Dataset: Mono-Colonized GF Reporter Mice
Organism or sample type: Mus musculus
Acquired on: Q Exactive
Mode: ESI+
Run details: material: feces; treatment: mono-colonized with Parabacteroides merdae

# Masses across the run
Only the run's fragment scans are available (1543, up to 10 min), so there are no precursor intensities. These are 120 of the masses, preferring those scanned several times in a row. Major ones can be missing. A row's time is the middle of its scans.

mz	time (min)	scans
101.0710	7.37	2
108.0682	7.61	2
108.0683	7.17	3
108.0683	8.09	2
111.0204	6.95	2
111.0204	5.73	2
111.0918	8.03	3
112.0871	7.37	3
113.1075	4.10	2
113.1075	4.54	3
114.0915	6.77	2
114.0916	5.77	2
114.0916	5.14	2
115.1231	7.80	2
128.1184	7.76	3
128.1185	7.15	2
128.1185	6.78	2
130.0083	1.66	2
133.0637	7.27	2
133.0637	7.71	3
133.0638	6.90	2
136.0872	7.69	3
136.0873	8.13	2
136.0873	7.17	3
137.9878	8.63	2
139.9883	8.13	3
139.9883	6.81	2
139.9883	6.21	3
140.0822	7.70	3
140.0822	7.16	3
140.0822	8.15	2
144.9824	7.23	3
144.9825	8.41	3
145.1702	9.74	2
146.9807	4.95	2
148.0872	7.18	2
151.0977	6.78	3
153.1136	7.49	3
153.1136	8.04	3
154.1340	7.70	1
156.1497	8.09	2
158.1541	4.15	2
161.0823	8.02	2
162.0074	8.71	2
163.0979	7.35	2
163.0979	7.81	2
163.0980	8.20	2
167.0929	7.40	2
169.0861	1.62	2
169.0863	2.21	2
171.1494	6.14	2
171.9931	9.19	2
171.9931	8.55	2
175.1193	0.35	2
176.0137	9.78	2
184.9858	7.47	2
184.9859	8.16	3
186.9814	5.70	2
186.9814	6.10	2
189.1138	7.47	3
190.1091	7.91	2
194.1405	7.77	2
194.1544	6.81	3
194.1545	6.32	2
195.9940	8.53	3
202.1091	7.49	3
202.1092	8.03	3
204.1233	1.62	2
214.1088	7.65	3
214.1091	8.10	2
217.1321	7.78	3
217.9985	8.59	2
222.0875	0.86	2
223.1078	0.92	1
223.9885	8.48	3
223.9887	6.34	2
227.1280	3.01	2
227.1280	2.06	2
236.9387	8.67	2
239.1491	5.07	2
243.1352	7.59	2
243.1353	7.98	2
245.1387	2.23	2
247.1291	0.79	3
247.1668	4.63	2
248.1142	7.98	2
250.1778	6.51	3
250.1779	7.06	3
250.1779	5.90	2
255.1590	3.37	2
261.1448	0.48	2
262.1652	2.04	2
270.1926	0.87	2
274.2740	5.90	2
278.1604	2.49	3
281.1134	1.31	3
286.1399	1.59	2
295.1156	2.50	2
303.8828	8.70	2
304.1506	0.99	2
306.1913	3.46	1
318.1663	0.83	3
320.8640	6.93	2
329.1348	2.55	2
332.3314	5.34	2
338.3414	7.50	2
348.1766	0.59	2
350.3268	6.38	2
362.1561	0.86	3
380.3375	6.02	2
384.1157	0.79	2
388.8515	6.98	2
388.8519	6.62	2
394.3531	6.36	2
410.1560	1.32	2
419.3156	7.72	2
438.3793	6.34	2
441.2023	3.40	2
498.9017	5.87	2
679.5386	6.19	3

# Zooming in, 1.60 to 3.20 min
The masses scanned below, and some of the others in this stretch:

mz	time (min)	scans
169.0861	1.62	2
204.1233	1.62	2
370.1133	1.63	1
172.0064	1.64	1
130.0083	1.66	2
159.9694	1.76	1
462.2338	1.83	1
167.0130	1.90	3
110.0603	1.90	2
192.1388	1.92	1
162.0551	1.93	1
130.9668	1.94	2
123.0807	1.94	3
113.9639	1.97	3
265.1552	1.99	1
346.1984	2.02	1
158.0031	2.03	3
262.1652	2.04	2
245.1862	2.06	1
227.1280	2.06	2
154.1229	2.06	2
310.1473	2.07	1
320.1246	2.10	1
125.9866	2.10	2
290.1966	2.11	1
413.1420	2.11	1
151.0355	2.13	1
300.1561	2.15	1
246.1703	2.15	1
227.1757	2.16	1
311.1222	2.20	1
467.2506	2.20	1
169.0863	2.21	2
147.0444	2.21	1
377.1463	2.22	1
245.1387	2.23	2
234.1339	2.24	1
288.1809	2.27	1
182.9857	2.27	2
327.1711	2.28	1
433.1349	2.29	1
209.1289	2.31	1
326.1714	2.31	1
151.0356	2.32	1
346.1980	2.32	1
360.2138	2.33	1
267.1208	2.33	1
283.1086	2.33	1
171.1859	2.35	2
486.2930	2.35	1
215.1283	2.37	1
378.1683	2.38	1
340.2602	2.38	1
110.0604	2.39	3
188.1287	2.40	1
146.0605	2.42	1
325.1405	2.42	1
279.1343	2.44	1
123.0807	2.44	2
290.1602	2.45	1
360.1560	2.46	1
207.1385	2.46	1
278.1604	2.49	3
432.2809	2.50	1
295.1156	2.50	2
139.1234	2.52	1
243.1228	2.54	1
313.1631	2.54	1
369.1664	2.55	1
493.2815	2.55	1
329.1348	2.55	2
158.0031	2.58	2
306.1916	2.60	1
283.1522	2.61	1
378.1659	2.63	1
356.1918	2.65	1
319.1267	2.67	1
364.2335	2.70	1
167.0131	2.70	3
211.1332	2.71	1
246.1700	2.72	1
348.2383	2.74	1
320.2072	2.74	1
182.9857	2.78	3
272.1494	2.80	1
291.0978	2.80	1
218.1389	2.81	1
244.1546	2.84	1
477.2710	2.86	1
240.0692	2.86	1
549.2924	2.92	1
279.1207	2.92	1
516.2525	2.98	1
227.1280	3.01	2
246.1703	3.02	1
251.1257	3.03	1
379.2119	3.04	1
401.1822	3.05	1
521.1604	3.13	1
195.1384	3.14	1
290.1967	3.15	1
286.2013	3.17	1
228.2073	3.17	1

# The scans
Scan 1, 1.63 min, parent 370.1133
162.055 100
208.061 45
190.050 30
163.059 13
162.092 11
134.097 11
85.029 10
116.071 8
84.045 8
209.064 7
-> Ion C16H20NO9+, likely [M+H]+ of C16H19NO9; structure open. A better scan would help confirm this. Confidence 0.93.
Peak formulas, by exact mass: 84.045 = C4H6NO+; 85.029 = C4H5O2+; 116.071 = C5H10NO2+; 134.097 = C9H12N+; 162.055 = C9H8NO2+; 162.092 = C10H12NO+; 190.050 = C10H8NO3+; 208.061 = C10H10NO4+
Ranked candidates for C16H19NO9 [M+H]+: 7-hydroxy-2-oxindole-3-acetic acid beta-glucoside, O=C(O)CC1C(=O)Nc2c(OC3OC(CO)C(O)C(O)C3O)cccc21 (13%); something else (87%)

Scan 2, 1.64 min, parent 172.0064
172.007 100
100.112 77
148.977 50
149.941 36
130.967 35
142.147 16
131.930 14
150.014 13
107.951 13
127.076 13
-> Unknown.

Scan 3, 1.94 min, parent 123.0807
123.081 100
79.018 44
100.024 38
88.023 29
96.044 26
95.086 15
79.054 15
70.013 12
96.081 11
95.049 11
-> Ion C8H11O+, likely [M+H]+ of C8H10O; structure open.

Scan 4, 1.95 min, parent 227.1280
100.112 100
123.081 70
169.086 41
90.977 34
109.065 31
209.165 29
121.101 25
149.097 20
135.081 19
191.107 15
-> Ion C12H19O4+, likely [M+H]+ of C12H18O4; structure open. Confidence 0.80.
Peak formulas, by exact mass: 109.065 = C7H9O+; 121.101 = C9H13+; 123.081 = C8H11O+; 135.081 = C9H11O+ (C3H8O3 lost); 149.097 = C10H13O+ (C2H6O3 lost); 169.086 = C9H13O3+ (C3H6O lost); 191.107 = C12H15O2+ (2 H2O lost)

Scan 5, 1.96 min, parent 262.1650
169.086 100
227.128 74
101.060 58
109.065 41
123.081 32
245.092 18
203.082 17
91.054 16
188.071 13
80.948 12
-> Ion C12H24NO5+, likely [M+NH4]+ of C12H20O5; structure open. Confidence 0.84.
Peak formulas, by exact mass: 91.054 = C7H7+; 101.060 = C5H9O2+; 109.065 = C7H9O+; 123.081 = C8H11O+; 169.086 = C9H13O3+; 227.128 = C12H19O4+ (H2O + NH3 lost)

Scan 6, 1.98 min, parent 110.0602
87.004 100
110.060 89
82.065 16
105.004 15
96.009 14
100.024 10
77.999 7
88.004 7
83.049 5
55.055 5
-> Ion formula C6H8NO+; adduct and structure open. A better scan would help confirm this. Much of the strong signal is not assigned to this ion.

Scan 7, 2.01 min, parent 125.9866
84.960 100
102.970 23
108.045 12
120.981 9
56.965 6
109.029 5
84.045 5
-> Likely calcium adduct ion: CaC3H4NO2+. Confidence 0.65.

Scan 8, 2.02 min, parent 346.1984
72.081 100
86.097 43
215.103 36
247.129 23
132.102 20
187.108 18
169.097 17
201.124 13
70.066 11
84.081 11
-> [M+H]+ of C15H27N3O6; a weak lead is Val-Asp-Ile, CCC(C)C(NC(=O)C(CC(=O)O)NC(=O)C(N)C(C)C)C(=O)O or something close to it. Confidence 0.52. Likely class: Polypeptides.
Peak formulas, by exact mass: 70.066 = C4H8N+; 72.081 = C4H10N+; 84.081 = C5H10N+; 86.097 = C5H12N+; 132.102 = C6H14NO2+; 169.097 = C8H13N2O2+; 187.108 = C8H15N2O3+; 201.124 = C9H17N2O3+; 215.103 = C9H15N2O4+; 247.129 = C10H19N2O5+ (C5H9NO lost)
Ranked candidates for C15H27N3O6 [M+H]+: Val-Asp-Ile, CCC(C)C(NC(=O)C(CC(=O)O)NC(=O)C(N)C(C)C)C(=O)O (15%); Val-Asp-Leu, CC(C)CC(NC(=O)C(CC(=O)O)NC(=O)C(N)C(C)C)C(=O)O (6%); something else (79%)

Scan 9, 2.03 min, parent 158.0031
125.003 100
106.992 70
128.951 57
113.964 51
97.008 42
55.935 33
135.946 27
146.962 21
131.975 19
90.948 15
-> Likely iron adduct ion: FeC5H10O2+. A better scan would help confirm this. Confidence 0.95.

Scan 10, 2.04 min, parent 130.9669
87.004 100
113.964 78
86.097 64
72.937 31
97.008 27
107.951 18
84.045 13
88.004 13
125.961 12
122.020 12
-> Likely iron adduct ion: FeC2H5NO2+. A better scan would help confirm this. Confidence 0.95.

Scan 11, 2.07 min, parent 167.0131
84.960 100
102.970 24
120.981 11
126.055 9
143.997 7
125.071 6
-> Likely calcium adduct ion: CaC5H7N2O2+. Confidence 0.65.

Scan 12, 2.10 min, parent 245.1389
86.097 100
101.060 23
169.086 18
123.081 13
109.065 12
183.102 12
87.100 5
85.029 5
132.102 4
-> By mass alone: 123.081 C8H11O+, 109.065 C7H9O+, 86.097 C5H12N+, 85.029 C4H5O2+.

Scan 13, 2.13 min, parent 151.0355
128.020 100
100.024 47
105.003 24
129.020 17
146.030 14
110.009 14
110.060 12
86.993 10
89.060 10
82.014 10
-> Likely magnesium adduct ion: MgC5H7N2O2+. Confidence 0.79.

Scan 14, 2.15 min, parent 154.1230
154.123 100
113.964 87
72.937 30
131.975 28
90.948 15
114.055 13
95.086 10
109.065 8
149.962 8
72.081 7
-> Best ion formula, uncertain: C9H16NO+. A better scan would help confirm this. Much of the strong signal is not assigned to this ion.

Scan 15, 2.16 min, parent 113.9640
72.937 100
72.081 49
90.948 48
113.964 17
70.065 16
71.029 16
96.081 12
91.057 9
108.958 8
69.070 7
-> Likely iron adduct ion: FeC2H4NO+. A better scan would help confirm this. Confidence 0.95.

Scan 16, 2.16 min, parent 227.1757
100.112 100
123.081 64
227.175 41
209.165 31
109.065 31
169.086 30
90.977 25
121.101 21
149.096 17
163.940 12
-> Best ion formula, uncertain: C12H23N2O2+. Confidence 0.73.
Peak formulas, by exact mass: 100.112 = C6H14N+; 109.065 = C7H9O+; 121.101 = C9H13+; 123.081 = C8H11O+; 149.096 = C10H13O+; 209.165 = C12H21N2O+ (H2O lost); 227.175 = C12H23N2O2+ (precursor)

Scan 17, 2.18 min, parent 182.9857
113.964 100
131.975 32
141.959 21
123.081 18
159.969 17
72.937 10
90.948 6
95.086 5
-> Likely inorganic or metal-containing ion. Confidence 0.80.

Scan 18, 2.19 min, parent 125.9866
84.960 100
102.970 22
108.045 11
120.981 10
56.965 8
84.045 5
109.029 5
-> Likely calcium adduct ion: CaC3H4NO2+. Confidence 0.65.

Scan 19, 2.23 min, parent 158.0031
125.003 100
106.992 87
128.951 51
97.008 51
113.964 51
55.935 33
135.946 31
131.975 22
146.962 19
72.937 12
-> Likely iron adduct ion: FeC5H10O2+. A better scan would help confirm this. Confidence 0.95.

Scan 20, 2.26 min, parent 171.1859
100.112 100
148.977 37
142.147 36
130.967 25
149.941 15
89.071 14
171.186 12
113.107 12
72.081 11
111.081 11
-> Ion C10H23N2+, likely [M+H]+ of C10H22N2; structure open. Confidence 0.84.
Peak formulas, by exact mass: 72.081 = C4H10N+ (C6H13N lost); 100.112 = C6H14N+ (C4H9N lost); 113.107 = C6H13N2+ (C4H10 lost); 171.186 = C10H23N2+ (precursor)

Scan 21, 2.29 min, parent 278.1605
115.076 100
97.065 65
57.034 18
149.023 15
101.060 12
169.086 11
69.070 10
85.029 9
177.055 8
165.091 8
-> Ion C12H24NO6+, likely [M+NH4]+ of C12H20O6; structure open. Confidence 0.88.
Peak formulas, by exact mass: 57.034 = C3H5O+; 69.070 = C5H9+; 85.029 = C4H5O2+; 97.065 = C6H9O+; 101.060 = C5H9O2+; 115.076 = C6H11O2+; 149.023 = C8H5O3+; 165.091 = C10H13O2+; 169.086 = C9H13O3+

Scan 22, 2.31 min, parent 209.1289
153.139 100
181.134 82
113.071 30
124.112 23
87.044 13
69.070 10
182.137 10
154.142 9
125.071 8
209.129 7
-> Best ion formula, uncertain: C11H17N2O2+. Confidence 0.83.
Peak formulas, by exact mass: 69.070 = C5H9+; 87.044 = C4H7O2+; 113.071 = C5H9N2O+ (C6H8O lost); 124.112 = C8H14N+ (C3H3NO2 lost); 125.071 = C6H9N2O+ (C5H8O lost); 153.139 = C9H17N2+ (C2O2 lost); 181.134 = C10H17N2O+ (CO lost); 209.129 = C11H17N2O2+ (precursor)

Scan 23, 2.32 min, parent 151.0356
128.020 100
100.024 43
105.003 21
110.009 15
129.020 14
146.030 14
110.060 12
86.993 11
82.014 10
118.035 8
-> Likely magnesium adduct ion: MgC5H7N2O2+. Confidence 0.79.

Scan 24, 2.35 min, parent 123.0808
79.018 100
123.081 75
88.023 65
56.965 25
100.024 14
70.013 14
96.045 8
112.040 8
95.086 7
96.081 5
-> Ion C8H11O+, likely [M+H]+ of C8H10O; structure open.

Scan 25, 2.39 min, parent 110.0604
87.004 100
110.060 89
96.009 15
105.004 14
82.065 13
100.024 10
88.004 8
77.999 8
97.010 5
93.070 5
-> Ion formula C6H8NO+; adduct and structure open. A better scan would help confirm this. Much of the strong signal is not assigned to this ion.

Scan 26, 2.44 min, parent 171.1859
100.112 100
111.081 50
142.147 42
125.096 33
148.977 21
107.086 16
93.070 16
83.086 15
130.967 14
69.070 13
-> Ion C10H23N2+, likely [M+H]+ of C10H22N2; structure open. Confidence 0.84.
Peak formulas, by exact mass: 69.070 = C5H9+; 83.086 = C6H11+ (C4H12N2 lost); 93.070 = C7H9+; 100.112 = C6H14N+ (C4H9N lost)

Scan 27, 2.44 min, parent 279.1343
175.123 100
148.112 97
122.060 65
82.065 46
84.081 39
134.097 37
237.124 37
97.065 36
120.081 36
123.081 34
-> Best ion formula, uncertain: C14H19N2O4+. Confidence 0.52.
Peak formulas, by exact mass: 82.065 = C5H8N+; 84.081 = C5H10N+; 97.065 = C6H9O+; 120.081 = C8H10N+; 122.060 = C7H8NO+; 123.081 = C8H11O+; 134.097 = C9H12N+; 148.112 = C10H14N+; 175.123 = C11H15N2+; 237.124 = C12H17N2O3+ (C2H2O lost)

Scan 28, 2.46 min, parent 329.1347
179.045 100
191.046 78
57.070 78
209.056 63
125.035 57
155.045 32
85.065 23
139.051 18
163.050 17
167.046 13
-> Ion C14H21N2O7+, likely [M+H]+ of C14H20N2O7; structure open. Confidence 0.97.
Peak formulas, by exact mass: 57.070 = C4H9+; 85.065 = C5H9O+; 125.035 = C5H5N2O2+; 139.051 = C6H7N2O2+; 155.045 = C6H7N2O3+; 163.050 = C8H7N2O2+; 167.046 = C7H7N2O3+; 179.045 = C8H7N2O3+; 209.056 = C9H9N2O4+

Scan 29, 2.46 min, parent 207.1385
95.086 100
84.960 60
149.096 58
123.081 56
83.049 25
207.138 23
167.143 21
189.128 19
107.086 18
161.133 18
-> Ion formula C13H19O2+; adduct and structure open. Confidence 0.98.
Peak formulas, by exact mass: 83.049 = C5H7O+; 95.086 = C7H11+; 107.086 = C8H11+; 123.081 = C8H11O+ (C5H8O lost); 149.096 = C10H13O+ (C3H6O lost); 161.133 = C12H17+ (CH2O2 lost); 189.128 = C13H17O+ (H2O lost); 207.138 = C13H19O2+ (precursor)

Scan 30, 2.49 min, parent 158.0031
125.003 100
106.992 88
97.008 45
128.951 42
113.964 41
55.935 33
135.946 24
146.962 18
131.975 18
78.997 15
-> Likely iron adduct ion: FeC5H10O2+. A better scan would help confirm this. Confidence 0.95.

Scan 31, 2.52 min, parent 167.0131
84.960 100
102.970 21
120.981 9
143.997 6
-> Likely inorganic or metal-containing ion. Confidence 0.80.

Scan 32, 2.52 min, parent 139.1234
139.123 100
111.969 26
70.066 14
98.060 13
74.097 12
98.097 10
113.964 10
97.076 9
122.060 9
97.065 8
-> Best ion formula, uncertain: C8H15N2+. This spectrum alone may not be enough to confirm it.

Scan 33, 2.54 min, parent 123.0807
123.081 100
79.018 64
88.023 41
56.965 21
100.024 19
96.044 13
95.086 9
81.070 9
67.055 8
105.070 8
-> Ion C8H11O+, likely [M+H]+ of C8H10O; structure open.

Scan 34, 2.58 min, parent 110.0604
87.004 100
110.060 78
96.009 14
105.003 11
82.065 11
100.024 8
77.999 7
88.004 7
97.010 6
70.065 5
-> Best ion formula, uncertain: C6H8NO+. May be an in-source fragment. Much of the strong signal is not assigned to this ion.

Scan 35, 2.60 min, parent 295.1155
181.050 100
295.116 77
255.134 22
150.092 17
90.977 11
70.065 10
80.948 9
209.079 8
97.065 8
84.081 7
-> Best ion formula, uncertain: C13H20NaO6+. A better scan would help confirm this. Confidence 0.80.
Peak formulas, by exact mass: 97.065 = C6H9O+; 181.050 = C9H9O4+; 209.079 = C9H14NaO4+ (C4H6O2 lost); 295.116 = C13H20NaO6+ (precursor)

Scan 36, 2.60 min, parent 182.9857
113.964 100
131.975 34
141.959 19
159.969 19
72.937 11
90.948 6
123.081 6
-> Likely inorganic or metal-containing ion. Confidence 0.80.

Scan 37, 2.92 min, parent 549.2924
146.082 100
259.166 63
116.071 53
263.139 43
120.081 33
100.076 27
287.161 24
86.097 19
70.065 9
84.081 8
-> Ion C27H41N4O8+, likely [M+H]+ of C27H40N4O8; structure open. Confidence 0.95.
Peak formulas, by exact mass: 70.065 = C4H8N+; 84.081 = C5H10N+; 86.097 = C5H12N+; 100.076 = C5H10NO+; 116.071 = C5H10NO2+; 120.081 = C8H10N+; 146.082 = C6H12NO3+; 259.166 = C12H23N2O4+; 263.139 = C14H19N2O3+; 287.161 = C13H23N2O5+

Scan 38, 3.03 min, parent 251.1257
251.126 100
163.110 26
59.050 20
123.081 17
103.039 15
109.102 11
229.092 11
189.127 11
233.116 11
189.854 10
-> Ion formula C12H20NaO4+; adduct and structure open. Confidence 0.93.
Peak formulas, by exact mass: 59.050 = C3H7O+; 103.039 = C4H7O3+; 109.102 = C8H13+; 123.081 = C8H11O+; 163.110 = C9H16NaO+ (C3H4O3 lost); 233.116 = C12H18NaO3+ (H2O lost); 251.126 = C12H20NaO4+ (precursor)

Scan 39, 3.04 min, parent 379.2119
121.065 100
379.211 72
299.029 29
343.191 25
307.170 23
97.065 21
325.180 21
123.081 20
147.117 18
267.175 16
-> Ion C21H31O6+, likely [M+H]+ of C21H30O6; structure open. Confidence 0.96. Likely class: Steroids and steroid derivatives.
Peak formulas, by exact mass: 97.065 = C6H9O+; 121.065 = C8H9O+; 123.081 = C8H11O+; 147.117 = C11H15+; 267.175 = C19H23O+; 307.170 = C21H23O2+; 325.180 = C21H25O3+ (3 H2O lost); 343.191 = C21H27O4+ (2 H2O lost); 379.211 = C21H31O6+ (precursor)
Ranked candidates for C21H30O6 [M+H]+: CC12CCC(=O)C=C1CCC1C2C(O)CC2(C)C1CCC2(O)C(=O)C(O)O (14%); 18-hydroxycortisol, CC12CCC(=O)C=C1CCC1C2C(O)CC2(CO)C1CCC2(O)C(=O)CO (8%); CC12CCC(=O)C=C1CC(O)C1C2C(O)CC2(C)C1CCC2(O)C(=O)CO (5%); CC12CCC(=O)C=C1CCC1C2C(O)CC23COC(O)(CO)C2(O)CCC13 (5%); CC12CCC(=O)C=C1CCC1C2C(O)CC2(C)C(O)(C(=O)CO)CCC12O (4%); something else (64%)

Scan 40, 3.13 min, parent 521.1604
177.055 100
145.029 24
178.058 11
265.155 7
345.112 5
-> Ion C24H29N2O9S+, likely [M+H]+ of C24H28N2O9S; structure open. Confidence 0.98.
Peak formulas, by exact mass: 145.029 = C9H5O2+; 177.055 = C10H9O3+; 265.155 = C14H21N2O3+
Ranked candidates for C24H28N2O9S [M+H]+: COc1cc(C=CC(=O)NCCCCNC(=O)C=Cc2ccc(OS(=O)(=O)O)c(OC)c2)ccc1O (in silico) (14%); something else (86%)

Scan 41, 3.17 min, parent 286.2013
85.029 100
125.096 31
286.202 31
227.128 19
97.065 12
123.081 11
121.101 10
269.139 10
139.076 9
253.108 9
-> acylcarnitine; CAR 8:1; C15H27NO4; [M+H]+.
Peak formulas, by exact mass: 85.029 = C4H5O2+; 97.065 = C6H9O+; 121.101 = C9H13+; 123.081 = C8H11O+; 125.096 = C8H13O+; 139.076 = C8H11O2+; 227.128 = C12H19O4+ (C3H9N lost); 286.202 = C15H28NO4+ (precursor)

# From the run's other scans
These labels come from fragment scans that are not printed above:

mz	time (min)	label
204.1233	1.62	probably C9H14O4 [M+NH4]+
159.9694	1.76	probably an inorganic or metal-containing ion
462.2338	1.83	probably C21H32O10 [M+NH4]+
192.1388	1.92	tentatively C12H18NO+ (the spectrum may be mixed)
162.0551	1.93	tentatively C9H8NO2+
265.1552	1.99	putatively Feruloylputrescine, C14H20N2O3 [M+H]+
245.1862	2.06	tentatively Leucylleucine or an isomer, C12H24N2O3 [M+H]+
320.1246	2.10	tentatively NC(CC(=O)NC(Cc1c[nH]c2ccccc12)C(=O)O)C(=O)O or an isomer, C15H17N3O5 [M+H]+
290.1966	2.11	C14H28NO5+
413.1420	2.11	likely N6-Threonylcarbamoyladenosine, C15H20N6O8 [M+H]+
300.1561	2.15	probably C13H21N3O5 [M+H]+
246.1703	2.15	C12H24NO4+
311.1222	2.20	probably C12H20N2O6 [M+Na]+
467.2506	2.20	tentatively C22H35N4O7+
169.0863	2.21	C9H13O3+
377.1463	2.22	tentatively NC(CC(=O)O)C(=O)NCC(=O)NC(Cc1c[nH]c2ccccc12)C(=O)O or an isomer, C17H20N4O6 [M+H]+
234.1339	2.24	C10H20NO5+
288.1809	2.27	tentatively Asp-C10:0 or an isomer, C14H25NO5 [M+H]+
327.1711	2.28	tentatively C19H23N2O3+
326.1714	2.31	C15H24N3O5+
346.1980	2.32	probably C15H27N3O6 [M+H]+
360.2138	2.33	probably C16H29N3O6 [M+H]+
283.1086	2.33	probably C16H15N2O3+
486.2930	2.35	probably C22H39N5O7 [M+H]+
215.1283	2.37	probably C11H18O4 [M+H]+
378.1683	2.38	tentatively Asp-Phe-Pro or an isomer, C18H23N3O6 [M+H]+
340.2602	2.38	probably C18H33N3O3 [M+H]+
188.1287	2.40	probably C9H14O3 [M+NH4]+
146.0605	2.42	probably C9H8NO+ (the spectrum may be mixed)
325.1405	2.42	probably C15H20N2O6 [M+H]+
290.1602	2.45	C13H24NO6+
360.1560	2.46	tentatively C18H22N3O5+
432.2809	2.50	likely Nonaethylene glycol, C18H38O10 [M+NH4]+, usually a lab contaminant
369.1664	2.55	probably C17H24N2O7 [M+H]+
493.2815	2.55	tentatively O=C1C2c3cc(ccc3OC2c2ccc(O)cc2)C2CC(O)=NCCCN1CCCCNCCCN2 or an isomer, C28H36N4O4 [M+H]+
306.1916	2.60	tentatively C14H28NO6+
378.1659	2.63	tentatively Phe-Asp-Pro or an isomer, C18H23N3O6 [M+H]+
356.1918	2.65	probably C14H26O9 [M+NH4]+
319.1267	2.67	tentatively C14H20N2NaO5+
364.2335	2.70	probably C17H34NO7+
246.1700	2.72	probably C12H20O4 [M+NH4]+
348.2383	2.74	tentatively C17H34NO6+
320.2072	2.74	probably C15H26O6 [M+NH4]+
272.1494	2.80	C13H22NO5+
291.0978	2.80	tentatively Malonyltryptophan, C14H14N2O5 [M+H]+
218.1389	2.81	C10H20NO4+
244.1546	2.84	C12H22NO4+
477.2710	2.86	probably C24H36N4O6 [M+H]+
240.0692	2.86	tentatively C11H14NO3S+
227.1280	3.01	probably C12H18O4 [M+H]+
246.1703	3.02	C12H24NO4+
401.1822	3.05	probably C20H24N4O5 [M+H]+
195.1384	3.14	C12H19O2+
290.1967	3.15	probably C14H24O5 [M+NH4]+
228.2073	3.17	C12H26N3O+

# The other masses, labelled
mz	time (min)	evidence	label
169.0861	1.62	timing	probably [M+H-H2O]+ of the molecule that gives 204.1233 (C9H14O4)
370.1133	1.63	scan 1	probably C16H19NO9 [M+H]+
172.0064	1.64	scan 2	not assigned
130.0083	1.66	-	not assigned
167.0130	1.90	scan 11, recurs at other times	probably a calcium adduct ion (perhaps background, or a peak's tail)
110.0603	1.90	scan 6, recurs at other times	probably C6H8NO+ (the spectrum may be mixed) (perhaps background, or a peak's tail)
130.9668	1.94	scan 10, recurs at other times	probably an iron adduct ion (perhaps background, or a peak's tail)
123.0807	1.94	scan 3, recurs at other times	probably C8H10O [M+H]+ (perhaps background, or a peak's tail)
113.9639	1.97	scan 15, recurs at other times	probably an iron adduct ion (perhaps background, or a peak's tail)
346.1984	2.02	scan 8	tentatively Val-Asp-Ile or an isomer, C15H27N3O6 [M+H]+
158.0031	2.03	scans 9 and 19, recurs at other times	probably an iron adduct ion (perhaps background, or a peak's tail)
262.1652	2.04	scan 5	probably C12H20O5 [M+NH4]+
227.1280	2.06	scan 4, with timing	probably [M+H-H2O]+ of the molecule that gives 262.1652 (C12H20O5)
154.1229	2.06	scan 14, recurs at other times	tentatively C9H16NO+ (the spectrum may be mixed) (perhaps background, or a peak's tail)
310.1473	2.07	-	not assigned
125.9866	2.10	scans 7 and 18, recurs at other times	probably a calcium adduct ion (perhaps background, or a peak's tail)
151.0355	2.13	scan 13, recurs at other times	probably a magnesium adduct ion (perhaps background, or a peak's tail)
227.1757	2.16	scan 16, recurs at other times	tentatively C12H23N2O2+ (perhaps background, or a peak's tail)
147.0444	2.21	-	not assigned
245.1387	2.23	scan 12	not assigned
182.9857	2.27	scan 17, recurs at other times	probably an inorganic or metal-containing ion (perhaps background, or a peak's tail)
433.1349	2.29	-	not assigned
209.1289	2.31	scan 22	tentatively C11H17N2O2+
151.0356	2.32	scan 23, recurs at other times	probably a magnesium adduct ion (perhaps background, or a peak's tail)
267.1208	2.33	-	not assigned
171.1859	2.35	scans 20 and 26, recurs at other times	probably C10H22N2 [M+H]+ (perhaps background, or a peak's tail)
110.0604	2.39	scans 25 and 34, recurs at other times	probably C6H8NO+ (the spectrum may be mixed) (perhaps background, or a peak's tail)
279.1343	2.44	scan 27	tentatively C14H19N2O4+
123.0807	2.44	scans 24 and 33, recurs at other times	probably C8H10O [M+H]+ (perhaps background, or a peak's tail)
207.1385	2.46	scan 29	C13H19O2+
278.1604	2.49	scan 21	probably C12H20O6 [M+NH4]+
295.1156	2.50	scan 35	tentatively C13H20NaO6+
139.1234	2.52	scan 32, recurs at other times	tentatively C8H15N2+ (perhaps background, or a peak's tail)
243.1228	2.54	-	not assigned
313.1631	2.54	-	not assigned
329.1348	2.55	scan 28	probably C14H20N2O7 [M+H]+
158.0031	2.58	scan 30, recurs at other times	probably an iron adduct ion (perhaps background, or a peak's tail)
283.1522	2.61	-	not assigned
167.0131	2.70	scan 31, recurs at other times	probably an inorganic or metal-containing ion (perhaps background, or a peak's tail)
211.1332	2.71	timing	probably [M+H-H2O]+ of the molecule that gives 246.1700 (C12H20O4)
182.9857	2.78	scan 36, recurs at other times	probably an inorganic or metal-containing ion (perhaps background, or a peak's tail)
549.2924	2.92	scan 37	probably C27H40N4O8 [M+H]+
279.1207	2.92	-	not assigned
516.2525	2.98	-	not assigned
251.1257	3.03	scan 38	C12H20NaO4+
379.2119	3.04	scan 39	probably C21H30O6 [M+H]+
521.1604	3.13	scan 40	probably C24H28N2O9S [M+H]+
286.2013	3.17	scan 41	CAR 8:1, C15H27NO4 [M+H]+

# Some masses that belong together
- At 1.62 min, 2 masses probably come from one molecule, C9H14O4: 204.1233 [M+NH4]+ and 169.0861 [M+H-H2O]+.
- At 2.04 min, 2 masses probably come from one molecule, C12H20O5: 262.1652 [M+NH4]+ and 227.1280 [M+H-H2O]+.
- At 2.72 min, 2 masses probably come from one molecule, C12H20O4: 246.1700 [M+NH4]+ and 211.1332 [M+H-H2O]+.